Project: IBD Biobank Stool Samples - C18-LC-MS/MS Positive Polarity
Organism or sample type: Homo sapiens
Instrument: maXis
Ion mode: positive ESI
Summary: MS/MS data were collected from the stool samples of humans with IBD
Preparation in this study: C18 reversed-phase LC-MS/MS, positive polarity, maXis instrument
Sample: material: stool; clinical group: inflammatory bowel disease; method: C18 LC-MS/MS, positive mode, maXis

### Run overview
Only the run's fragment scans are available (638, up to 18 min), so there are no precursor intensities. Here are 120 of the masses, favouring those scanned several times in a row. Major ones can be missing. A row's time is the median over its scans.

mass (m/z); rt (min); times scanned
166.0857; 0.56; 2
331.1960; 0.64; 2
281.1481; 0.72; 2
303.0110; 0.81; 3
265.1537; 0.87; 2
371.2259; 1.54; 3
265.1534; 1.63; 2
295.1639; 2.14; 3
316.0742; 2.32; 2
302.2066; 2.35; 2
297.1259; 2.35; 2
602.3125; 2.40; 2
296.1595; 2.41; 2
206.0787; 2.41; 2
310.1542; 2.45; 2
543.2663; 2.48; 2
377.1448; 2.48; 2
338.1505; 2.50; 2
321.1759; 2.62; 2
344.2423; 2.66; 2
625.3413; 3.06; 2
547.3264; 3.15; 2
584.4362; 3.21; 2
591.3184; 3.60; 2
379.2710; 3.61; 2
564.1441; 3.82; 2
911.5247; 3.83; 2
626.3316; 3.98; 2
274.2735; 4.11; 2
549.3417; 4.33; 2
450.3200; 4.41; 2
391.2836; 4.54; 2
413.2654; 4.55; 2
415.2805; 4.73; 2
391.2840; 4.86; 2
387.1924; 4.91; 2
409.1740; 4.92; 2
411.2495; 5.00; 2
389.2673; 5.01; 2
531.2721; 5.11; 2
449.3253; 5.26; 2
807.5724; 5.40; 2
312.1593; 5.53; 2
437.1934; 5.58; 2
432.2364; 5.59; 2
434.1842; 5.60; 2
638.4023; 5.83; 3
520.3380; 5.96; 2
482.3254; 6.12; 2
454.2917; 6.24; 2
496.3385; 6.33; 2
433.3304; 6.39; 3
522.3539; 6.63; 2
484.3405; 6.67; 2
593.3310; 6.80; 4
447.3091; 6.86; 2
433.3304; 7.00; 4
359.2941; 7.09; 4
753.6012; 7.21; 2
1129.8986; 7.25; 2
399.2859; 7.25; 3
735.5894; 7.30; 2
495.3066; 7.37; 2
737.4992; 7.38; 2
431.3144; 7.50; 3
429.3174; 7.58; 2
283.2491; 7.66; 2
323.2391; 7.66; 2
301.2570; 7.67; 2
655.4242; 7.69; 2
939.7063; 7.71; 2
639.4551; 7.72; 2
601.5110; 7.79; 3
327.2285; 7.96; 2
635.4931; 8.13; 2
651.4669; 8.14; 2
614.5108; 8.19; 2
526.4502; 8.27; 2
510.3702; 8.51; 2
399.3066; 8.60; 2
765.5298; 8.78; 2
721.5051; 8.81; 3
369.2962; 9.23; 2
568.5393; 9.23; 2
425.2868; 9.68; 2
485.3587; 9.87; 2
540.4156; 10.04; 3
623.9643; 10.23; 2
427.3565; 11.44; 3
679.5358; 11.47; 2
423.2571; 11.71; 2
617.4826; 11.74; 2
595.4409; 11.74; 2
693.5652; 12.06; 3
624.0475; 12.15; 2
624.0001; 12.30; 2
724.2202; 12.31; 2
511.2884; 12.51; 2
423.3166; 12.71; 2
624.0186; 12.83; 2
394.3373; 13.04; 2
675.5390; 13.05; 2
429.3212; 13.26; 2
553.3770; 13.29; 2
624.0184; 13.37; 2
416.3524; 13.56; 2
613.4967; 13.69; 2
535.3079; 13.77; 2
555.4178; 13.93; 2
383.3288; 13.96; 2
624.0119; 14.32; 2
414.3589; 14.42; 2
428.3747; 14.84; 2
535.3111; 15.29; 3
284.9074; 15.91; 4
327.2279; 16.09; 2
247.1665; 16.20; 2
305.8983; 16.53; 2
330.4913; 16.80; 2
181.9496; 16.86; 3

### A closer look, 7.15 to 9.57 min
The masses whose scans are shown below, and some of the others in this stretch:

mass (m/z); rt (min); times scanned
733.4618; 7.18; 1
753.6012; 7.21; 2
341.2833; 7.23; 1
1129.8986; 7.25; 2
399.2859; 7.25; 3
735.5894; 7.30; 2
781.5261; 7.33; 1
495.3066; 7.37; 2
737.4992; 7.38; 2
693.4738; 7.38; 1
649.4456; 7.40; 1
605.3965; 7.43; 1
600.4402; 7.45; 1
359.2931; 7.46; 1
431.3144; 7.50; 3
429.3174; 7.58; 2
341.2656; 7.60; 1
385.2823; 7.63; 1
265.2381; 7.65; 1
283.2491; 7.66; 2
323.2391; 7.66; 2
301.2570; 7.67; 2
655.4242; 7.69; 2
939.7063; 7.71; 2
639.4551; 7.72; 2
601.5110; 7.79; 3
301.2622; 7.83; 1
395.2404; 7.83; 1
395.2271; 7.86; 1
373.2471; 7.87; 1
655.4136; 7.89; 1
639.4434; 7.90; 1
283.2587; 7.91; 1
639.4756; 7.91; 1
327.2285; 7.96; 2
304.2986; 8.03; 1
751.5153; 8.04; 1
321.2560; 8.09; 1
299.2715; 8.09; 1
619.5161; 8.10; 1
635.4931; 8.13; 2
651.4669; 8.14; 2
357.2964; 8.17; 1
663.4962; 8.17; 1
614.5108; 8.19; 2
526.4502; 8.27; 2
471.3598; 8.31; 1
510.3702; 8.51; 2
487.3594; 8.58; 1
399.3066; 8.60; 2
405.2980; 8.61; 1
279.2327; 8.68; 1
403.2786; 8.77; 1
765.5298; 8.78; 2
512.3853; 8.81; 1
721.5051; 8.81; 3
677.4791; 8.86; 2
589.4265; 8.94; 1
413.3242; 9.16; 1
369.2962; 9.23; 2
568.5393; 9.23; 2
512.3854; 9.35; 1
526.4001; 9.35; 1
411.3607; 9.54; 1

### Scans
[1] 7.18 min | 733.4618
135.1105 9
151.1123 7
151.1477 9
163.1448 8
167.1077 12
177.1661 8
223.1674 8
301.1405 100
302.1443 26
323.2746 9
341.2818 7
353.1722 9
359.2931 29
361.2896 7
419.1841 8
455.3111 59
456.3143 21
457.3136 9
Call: Fragments with one fitting formula: 151.1477 C11H19+, 151.1123 C10H15O+.

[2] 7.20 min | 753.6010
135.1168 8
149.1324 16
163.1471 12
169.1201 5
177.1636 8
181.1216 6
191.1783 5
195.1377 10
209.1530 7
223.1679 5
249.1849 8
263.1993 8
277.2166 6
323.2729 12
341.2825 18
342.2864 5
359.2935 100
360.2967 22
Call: Ion formula C48H81O6+; adduct and structure open. Likely class: Steroids and steroid derivatives.
Peak assignments: m/z 135.1168 C10H15+ | m/z 149.1324 C11H17+ | m/z 163.1471 C12H19+ | m/z 177.1636 C13H21+ | m/z 181.1216 C11H17O2+ | m/z 191.1783 C14H23+ | m/z 195.1377 C12H19O2+ | m/z 209.1530 C13H21O2+ | m/z 223.1679 C14H23O2+ | m/z 249.1849 C16H25O2+ | m/z 263.1993 C17H27O2+ | m/z 277.2166 C18H29O2+ | m/z 323.2729 C24H35+ | m/z 341.2825 C24H37O+ | m/z 359.2935 C24H39O2+

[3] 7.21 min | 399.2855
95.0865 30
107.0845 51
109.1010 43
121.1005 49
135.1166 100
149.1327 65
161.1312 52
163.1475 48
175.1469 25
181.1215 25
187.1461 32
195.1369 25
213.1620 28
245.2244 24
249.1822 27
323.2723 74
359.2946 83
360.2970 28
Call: Putatively Lithocholic acid (C24H40O3, [M+Na]+): CC(CCC(=O)O)C1CCC2C3CCC4CC(O)CCC4(C)C3CCC12C A positional isomer or stereoisomer could give the same spectrum. Compound class: Lipids and lipid-like molecules > Steroids and steroid derivatives.
Peak assignments: m/z 107.0845 C8H11+ | m/z 109.1010 C8H13+ | m/z 121.1005 C9H13+ | m/z 135.1166 C10H15+ | m/z 149.1327 C11H17+ | m/z 161.1312 C12H17+ | m/z 163.1475 C12H19+ | m/z 175.1469 C13H19+ | m/z 181.1215 C11H17O2+ | m/z 195.1369 C12H19O2+ | m/z 249.1822 C14H26NaO2+ (loss of C10H14O) | m/z 323.2723 C24H35+ | m/z 359.2946 C24H39O2+ (loss of HNaO)

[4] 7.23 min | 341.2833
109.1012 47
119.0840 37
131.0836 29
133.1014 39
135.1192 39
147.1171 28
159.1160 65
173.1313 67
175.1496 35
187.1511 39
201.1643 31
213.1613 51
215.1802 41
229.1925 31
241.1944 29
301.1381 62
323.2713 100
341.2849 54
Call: Elutes with scan 3, and the two masses fit one molecule, C24H40O3, as [M+Na]+ there and [M+H-2H2O]+ here. That would make the ion C24H37O+.

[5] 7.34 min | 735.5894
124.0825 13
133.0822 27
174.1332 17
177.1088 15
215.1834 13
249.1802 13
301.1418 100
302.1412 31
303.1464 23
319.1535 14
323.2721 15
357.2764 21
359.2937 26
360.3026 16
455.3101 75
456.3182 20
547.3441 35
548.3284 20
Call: Best ion formula, uncertain: C48H79O5+. A better scan would help confirm this. Some main peaks are unassigned, so the spectrum may be mixed.

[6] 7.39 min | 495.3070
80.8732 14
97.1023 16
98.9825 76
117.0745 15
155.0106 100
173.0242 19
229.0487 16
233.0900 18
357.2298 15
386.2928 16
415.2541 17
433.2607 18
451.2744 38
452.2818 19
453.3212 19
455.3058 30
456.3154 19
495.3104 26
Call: Best ion formula, uncertain: C24H48O8P+. A better scan would help confirm this. Some main peaks are unassigned, so the spectrum may be mixed.

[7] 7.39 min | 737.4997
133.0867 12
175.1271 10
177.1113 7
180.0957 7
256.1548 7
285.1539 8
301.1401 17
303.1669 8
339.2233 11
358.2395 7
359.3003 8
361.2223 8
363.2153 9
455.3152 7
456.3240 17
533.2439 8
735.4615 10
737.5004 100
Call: Best ion formula, uncertain: C36H74NaO13+. Another ion of the same compound would help confirm this.

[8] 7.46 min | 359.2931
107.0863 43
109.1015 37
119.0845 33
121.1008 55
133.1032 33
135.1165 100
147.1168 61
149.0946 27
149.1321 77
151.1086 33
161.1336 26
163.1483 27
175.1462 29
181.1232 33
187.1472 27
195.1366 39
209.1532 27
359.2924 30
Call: Ion formula C24H39O2+; adduct and structure open. Likely class: Steroids and steroid derivatives.
Peak assignments: m/z 109.1015 C8H13+ | m/z 119.0845 C9H11+ | m/z 121.1008 C9H13+ | m/z 135.1165 C10H15+ | m/z 147.1168 C11H15+ | m/z 149.1321 C11H17+ | m/z 163.1483 C12H19+ (loss of C12H20O2) | m/z 187.1472 C14H19+ (loss of C10H20O2) | m/z 195.1366 C12H19O2+ (loss of C12H20) | m/z 209.1532 C13H21O2+ (loss of C11H18) | m/z 359.2924 C24H39O2+ (precursor)

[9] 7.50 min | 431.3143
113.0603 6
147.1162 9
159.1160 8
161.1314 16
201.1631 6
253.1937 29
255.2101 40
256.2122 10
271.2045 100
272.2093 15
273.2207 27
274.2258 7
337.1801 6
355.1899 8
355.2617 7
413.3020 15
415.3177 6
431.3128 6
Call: Ion formula C27H43O4+; adduct and structure open. Likely class: Steroids and steroid derivatives.
Peak assignments: m/z 113.0603 C6H9O2+ | m/z 147.1162 C11H15+ | m/z 159.1160 C12H15+ | m/z 161.1314 C12H17+ | m/z 201.1631 C15H21+ | m/z 253.1937 C19H25+ (loss of C8H18O4) | m/z 255.2101 C19H27+ (loss of C8H16O4) | m/z 271.2045 C19H27O+ (loss of C8H16O3) | m/z 273.2207 C19H29O+ (loss of C8H14O3) | m/z 355.2617 C24H35O2+ (loss of C3H8O2) | m/z 413.3020 C27H41O3+ (loss of H2O) | m/z 431.3128 C27H43O4+ (precursor)

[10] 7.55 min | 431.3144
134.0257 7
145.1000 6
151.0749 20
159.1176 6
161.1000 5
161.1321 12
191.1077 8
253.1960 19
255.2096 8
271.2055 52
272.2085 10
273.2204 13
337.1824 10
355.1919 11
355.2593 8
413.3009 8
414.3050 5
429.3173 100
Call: Likely formula C27H42O4 ([M+H]+, ion C27H43O4+). Likely class: Steroids and steroid derivatives. A better scan would help confirm this.
Structure candidates for C27H42O4 [M+H]+, most likely first: Isonarthogenin, CC1C2C(CC3C4CC=C5CC(O)CCC5(C)C4CCC32C)OC12CCC(CO)CO2: 0.05 | CC1C2C(CC3C4CCC5CC(O)CCC5(C)C4C=CC32C)OC12CCC(C)(O)CO2: 0.05 | CC(C=O)CCC1(O)OC2CC3C4CC=C5CC(O)CCC5(C)C4CCC3(C)C2C1C: 0.03 | Nuatigenin, CC1C2C(CC3C4CC=C5CC(O)CCC5(C)C4CCC32C)OC12CCC(C)(CO)O2: 0.03 | CC(CCC1OC2CC3C4CC=C5CC(O)CCC5(C)C4CCC3(C)C2C1C)C(=O)O: 0.03 | other: 0.81
Peak assignments: m/z 145.1000 C11H13+ | m/z 151.0749 C9H11O2+ | m/z 161.1321 C12H17+ | m/z 253.1960 C19H25+ (loss of C8H18O4) | m/z 255.2096 C19H27+ (loss of C8H16O4) | m/z 271.2055 C19H27O+ (loss of C8H16O3) | m/z 273.2204 C19H29O+ (loss of C8H14O3)

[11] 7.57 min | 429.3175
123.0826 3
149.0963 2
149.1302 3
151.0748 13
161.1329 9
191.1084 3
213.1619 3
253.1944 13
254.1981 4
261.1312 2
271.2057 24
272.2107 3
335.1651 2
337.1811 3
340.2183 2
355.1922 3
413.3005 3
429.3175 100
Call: Fragments with one fitting formula: 161.1329 C12H17+, 149.0963 C10H13O+.

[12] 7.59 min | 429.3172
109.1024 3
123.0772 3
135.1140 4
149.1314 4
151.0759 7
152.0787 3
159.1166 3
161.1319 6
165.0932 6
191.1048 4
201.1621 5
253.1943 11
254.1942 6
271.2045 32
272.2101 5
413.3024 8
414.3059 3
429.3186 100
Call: Fragments with one fitting formula: 161.1319 C12H17+, 159.1166 C12H15+, 151.0759 C9H11O2+, 149.1314 C11H17+.

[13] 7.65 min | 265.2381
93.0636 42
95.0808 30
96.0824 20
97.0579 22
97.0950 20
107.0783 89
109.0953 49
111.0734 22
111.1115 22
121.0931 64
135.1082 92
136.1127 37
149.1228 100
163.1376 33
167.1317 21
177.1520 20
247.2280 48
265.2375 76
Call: Losses from the precursor: H2O to 247.2280.

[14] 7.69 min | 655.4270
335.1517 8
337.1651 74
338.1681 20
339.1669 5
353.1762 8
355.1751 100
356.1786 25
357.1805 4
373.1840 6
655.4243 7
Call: Formula candidates: C33H59N4O9+ 0.15.

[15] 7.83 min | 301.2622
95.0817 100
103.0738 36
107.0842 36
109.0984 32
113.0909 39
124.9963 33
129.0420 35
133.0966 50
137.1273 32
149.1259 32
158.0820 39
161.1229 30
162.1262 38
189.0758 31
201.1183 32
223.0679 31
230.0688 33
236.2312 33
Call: Unassigned.

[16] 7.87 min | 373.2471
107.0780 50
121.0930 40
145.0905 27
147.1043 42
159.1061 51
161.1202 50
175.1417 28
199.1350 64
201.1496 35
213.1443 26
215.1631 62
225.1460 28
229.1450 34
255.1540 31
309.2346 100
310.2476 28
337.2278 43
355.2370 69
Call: Best ion formula, uncertain: C22H33N2O3+.

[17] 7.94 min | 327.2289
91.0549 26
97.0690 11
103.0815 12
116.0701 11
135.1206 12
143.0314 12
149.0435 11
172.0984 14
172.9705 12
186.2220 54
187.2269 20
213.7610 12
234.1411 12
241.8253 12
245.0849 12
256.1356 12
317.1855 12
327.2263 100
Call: Fragments with one fitting formula: 116.0701 C5H10NO2+, 91.0549 C7H7+. Commonly read as 91.0549 (benzyl or tropylium), though other structures fit.

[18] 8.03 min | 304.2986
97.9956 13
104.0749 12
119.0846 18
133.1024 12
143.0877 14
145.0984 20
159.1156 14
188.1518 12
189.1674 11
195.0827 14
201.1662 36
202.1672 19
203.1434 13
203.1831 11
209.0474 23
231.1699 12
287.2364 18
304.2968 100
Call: Fragments with one fitting formula: 119.0846 C9H11+.

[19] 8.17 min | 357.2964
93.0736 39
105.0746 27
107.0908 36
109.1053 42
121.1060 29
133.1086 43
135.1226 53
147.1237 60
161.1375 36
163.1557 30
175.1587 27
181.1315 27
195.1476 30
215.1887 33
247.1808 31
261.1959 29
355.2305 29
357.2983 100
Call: Fragments with one fitting formula: 163.1557 C6H19N4O+, 147.1237 C5H15N4O+.

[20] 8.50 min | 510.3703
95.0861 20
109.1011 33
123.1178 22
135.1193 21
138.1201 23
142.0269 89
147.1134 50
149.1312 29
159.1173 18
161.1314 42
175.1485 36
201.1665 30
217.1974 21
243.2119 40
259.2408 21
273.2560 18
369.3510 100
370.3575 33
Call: [M+H]+ of C29H52NO4P; best candidate, uncertain: CC(C)CCCC(C)C1CCC2C3CC=C4CC(OP(=O)(O)OCCN)CCC4(C)C3CCC12C. Likely class: Steroids and steroid derivatives.
Structure candidates for C29H52NO4P [M+H]+, most likely first: CC(C)CCCC(C)C1CCC2C3CC=C4CC(OP(=O)(O)OCCN)CCC4(C)C3CCC12C: 0.54 | CC(C)CCCC(C)C1CCC2C3CC=C4CC(NCCOP(=O)(O)O)CCC4(C)C3CCC12C (in silico): 0.04 | other: 0.42
Peak assignments: m/z 95.0861 C7H11+ | m/z 109.1011 C8H13+ | m/z 142.0269 C2H9NO4P+ | m/z 149.1312 C11H17+ | m/z 159.1173 C12H15+ | m/z 161.1314 C12H17+ | m/z 175.1485 C13H19+ | m/z 259.2408 C19H31+ | m/z 273.2560 C20H33+ | m/z 369.3510 C27H45+ (loss of C2H8NO4P)

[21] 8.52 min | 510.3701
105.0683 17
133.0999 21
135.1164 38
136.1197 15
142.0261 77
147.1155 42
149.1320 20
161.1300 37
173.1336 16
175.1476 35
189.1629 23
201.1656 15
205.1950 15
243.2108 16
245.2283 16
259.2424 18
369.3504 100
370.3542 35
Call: [M+H]+ of C29H52NO4P; best candidate, uncertain: CC(C)CCCC(C)C1CCC2C3CC=C4CC(OP(=O)(O)OCCN)CCC4(C)C3CCC12C. Likely class: Steroids and steroid derivatives.
Structure candidates for C29H52NO4P [M+H]+, most likely first: CC(C)CCCC(C)C1CCC2C3CC=C4CC(OP(=O)(O)OCCN)CCC4(C)C3CCC12C: 0.54 | CC(C)CCCC(C)C1CCC2C3CC=C4CC(NCCOP(=O)(O)O)CCC4(C)C3CCC12C (in silico): 0.04 | other: 0.42
Peak assignments: m/z 133.0999 C10H13+ | m/z 135.1164 C10H15+ | m/z 142.0261 C2H9NO4P+ | m/z 149.1320 C11H17+ | m/z 175.1476 C13H19+ | m/z 189.1629 C14H21+ | m/z 205.1950 C15H25+ | m/z 243.2108 C18H27+ | m/z 259.2424 C19H31+ | m/z 369.3504 C27H45+ (loss of C2H8NO4P)

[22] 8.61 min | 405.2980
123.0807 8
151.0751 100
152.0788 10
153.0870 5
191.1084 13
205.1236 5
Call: [M+H]+ of C25H40O4; a weak lead is 11'-Carboxy-gamma-chromanol, Cc1c(O)cc2c(c1C)OC(C)(CCCC(C)CCCC(C)CCC(=O)O)CC2 or something close to it. A better scan would help confirm this.
Peak assignments: m/z 123.0807 C8H11O+ | m/z 151.0751 C9H11O2+

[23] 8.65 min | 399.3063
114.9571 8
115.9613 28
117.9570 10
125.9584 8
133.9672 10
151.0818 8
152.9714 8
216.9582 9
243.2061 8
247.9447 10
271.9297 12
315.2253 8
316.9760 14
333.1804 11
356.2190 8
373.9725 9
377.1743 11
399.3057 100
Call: Unknown.

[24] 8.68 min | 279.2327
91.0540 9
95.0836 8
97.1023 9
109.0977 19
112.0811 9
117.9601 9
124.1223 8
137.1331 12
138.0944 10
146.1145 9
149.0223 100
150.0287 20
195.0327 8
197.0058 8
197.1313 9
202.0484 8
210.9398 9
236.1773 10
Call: Ion formula C18H31O2+; adduct and structure open. A better scan would help confirm this. Some main peaks are unassigned, so the spectrum may be mixed.

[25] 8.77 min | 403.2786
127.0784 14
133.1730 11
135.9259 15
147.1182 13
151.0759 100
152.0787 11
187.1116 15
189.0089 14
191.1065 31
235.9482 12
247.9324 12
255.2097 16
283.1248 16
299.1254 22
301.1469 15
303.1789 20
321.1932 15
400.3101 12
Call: Fragments with one fitting formula: 151.0759 C9H11O2+.

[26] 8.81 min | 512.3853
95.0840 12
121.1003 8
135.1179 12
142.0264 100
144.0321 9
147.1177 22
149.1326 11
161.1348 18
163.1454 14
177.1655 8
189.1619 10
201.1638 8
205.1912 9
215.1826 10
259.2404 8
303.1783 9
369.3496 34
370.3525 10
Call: Ion formula C29H55NO4P+; adduct and structure open. Likely class: Steroids and steroid derivatives.
Peak assignments: m/z 121.1003 C9H13+ | m/z 149.1326 C11H17+ | m/z 201.1638 C15H21+ | m/z 259.2404 C19H31+ | m/z 369.3496 C27H45+

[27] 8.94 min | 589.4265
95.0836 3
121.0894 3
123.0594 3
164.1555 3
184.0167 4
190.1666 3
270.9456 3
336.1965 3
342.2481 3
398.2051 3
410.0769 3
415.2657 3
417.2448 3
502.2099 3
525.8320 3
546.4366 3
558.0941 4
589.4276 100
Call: Best ion formula, uncertain: C30H62NaO9+. Another ion of the same compound would help confirm this.

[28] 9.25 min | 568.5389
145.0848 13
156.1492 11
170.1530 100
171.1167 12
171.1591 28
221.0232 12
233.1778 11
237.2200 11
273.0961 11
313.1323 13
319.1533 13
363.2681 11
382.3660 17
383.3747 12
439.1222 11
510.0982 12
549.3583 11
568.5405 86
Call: Fragments with one fitting formula: 171.1167 C13H15+.

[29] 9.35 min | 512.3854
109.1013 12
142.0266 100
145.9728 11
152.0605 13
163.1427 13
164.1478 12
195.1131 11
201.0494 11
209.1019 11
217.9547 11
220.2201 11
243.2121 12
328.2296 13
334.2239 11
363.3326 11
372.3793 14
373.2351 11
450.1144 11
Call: Fragments with one fitting formula: 109.1013 C8H13+.

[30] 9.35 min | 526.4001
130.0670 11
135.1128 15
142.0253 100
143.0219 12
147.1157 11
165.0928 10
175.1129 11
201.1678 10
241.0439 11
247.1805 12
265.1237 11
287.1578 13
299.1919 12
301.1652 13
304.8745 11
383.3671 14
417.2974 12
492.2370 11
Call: Fragments with one fitting formula: 147.1157 C11H15+.

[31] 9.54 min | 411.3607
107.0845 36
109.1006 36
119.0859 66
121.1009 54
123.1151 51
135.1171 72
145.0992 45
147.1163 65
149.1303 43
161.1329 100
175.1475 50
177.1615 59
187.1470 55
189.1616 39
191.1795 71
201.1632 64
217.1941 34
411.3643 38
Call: Likely formula C29H46O ([M+H]+, ion C29H47O+).
Structure candidates for C29H46O [M+H]+, most likely first: CC1(C)CCC2CCC3(C)C(=CCC4C5(C)CCC(=O)C(C)(C)C5CCC43C)C2C1: 0.29 | CC1CCC2(C)CCC3(C)C(=CCC4C5(C)CCC(=O)C(C)C5CCC43C)C2C1C: 0.03 | other: 0.68
Peak assignments: m/z 107.0845 C8H11+ | m/z 109.1006 C8H13+ | m/z 119.0859 C9H11+ | m/z 121.1009 C9H13+ | m/z 135.1171 C10H15+ | m/z 147.1163 C11H15+ | m/z 161.1329 C12H17+ | m/z 175.1475 C13H19+ | m/z 187.1470 C14H19+ | m/z 191.1795 C14H23+ | m/z 201.1632 C15H21+ | m/z 217.1941 C16H25+ (loss of C13H22O) | m/z 411.3643 C29H47O+ (precursor)

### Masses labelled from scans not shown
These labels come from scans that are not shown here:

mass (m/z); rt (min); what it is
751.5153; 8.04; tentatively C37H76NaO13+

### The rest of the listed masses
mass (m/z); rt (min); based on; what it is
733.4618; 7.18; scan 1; unknown
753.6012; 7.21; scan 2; C48H81O6+
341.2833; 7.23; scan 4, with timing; probably [M+H-2H2O]+ of the molecule that gives 399.2859 (putatively Lithocholic acid)
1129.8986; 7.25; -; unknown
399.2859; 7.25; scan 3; putatively Lithocholic acid, C24H40O3 [M+Na]+
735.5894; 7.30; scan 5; tentatively C48H79O5+ (the spectrum may be mixed)
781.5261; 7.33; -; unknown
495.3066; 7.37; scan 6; tentatively C24H48O8P+ (the spectrum may be mixed)
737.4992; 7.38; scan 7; tentatively C36H74NaO13+
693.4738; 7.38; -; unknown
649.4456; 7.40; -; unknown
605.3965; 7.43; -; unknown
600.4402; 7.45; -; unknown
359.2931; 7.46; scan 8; C24H39O2+
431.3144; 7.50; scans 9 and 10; probably C27H42O4 [M+H]+
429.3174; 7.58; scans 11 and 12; unknown
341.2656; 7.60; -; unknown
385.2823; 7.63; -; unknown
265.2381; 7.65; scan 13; unknown
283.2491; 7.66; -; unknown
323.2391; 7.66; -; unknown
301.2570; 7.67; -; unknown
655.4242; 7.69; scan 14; unknown
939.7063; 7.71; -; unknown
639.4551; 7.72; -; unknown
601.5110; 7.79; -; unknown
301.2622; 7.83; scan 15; unknown
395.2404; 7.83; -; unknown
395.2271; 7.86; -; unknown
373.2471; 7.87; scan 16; tentatively C22H33N2O3+
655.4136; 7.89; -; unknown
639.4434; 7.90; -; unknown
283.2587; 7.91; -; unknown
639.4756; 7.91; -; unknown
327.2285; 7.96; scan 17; unknown
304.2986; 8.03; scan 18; unknown
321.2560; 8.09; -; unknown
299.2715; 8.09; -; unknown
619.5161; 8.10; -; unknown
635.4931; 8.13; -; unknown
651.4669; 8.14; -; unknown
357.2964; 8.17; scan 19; unknown
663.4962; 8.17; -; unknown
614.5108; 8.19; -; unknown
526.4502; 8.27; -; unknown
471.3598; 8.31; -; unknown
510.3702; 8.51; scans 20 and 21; tentatively CC(C)CCCC(C)C1CCC2C3CC=C4CC(OP(=O)(O)OCCN)CCC4(C)C3CCC12C, C29H52NO4P [M+H]+
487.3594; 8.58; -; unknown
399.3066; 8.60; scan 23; unknown
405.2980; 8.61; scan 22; tentatively 11'-Carboxy-gamma-chromanol or an isomer, C25H40O4 [M+H]+
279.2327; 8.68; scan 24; probably C18H31O2+ (the spectrum may be mixed)
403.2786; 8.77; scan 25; unknown
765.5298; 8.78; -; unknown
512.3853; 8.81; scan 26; C29H55NO4P+
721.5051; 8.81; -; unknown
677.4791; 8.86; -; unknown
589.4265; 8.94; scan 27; tentatively C30H62NaO9+
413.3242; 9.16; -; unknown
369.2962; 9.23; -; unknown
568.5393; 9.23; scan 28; unknown
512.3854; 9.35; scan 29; unknown
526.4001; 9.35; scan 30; unknown
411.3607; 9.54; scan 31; probably C29H46O [M+H]+

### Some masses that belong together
- At 7.25 min, 2 masses probably come from one molecule, putatively Lithocholic acid (C24H40O3): 399.2859 [M+Na]+ and 341.2833 [M+H-2H2O]+.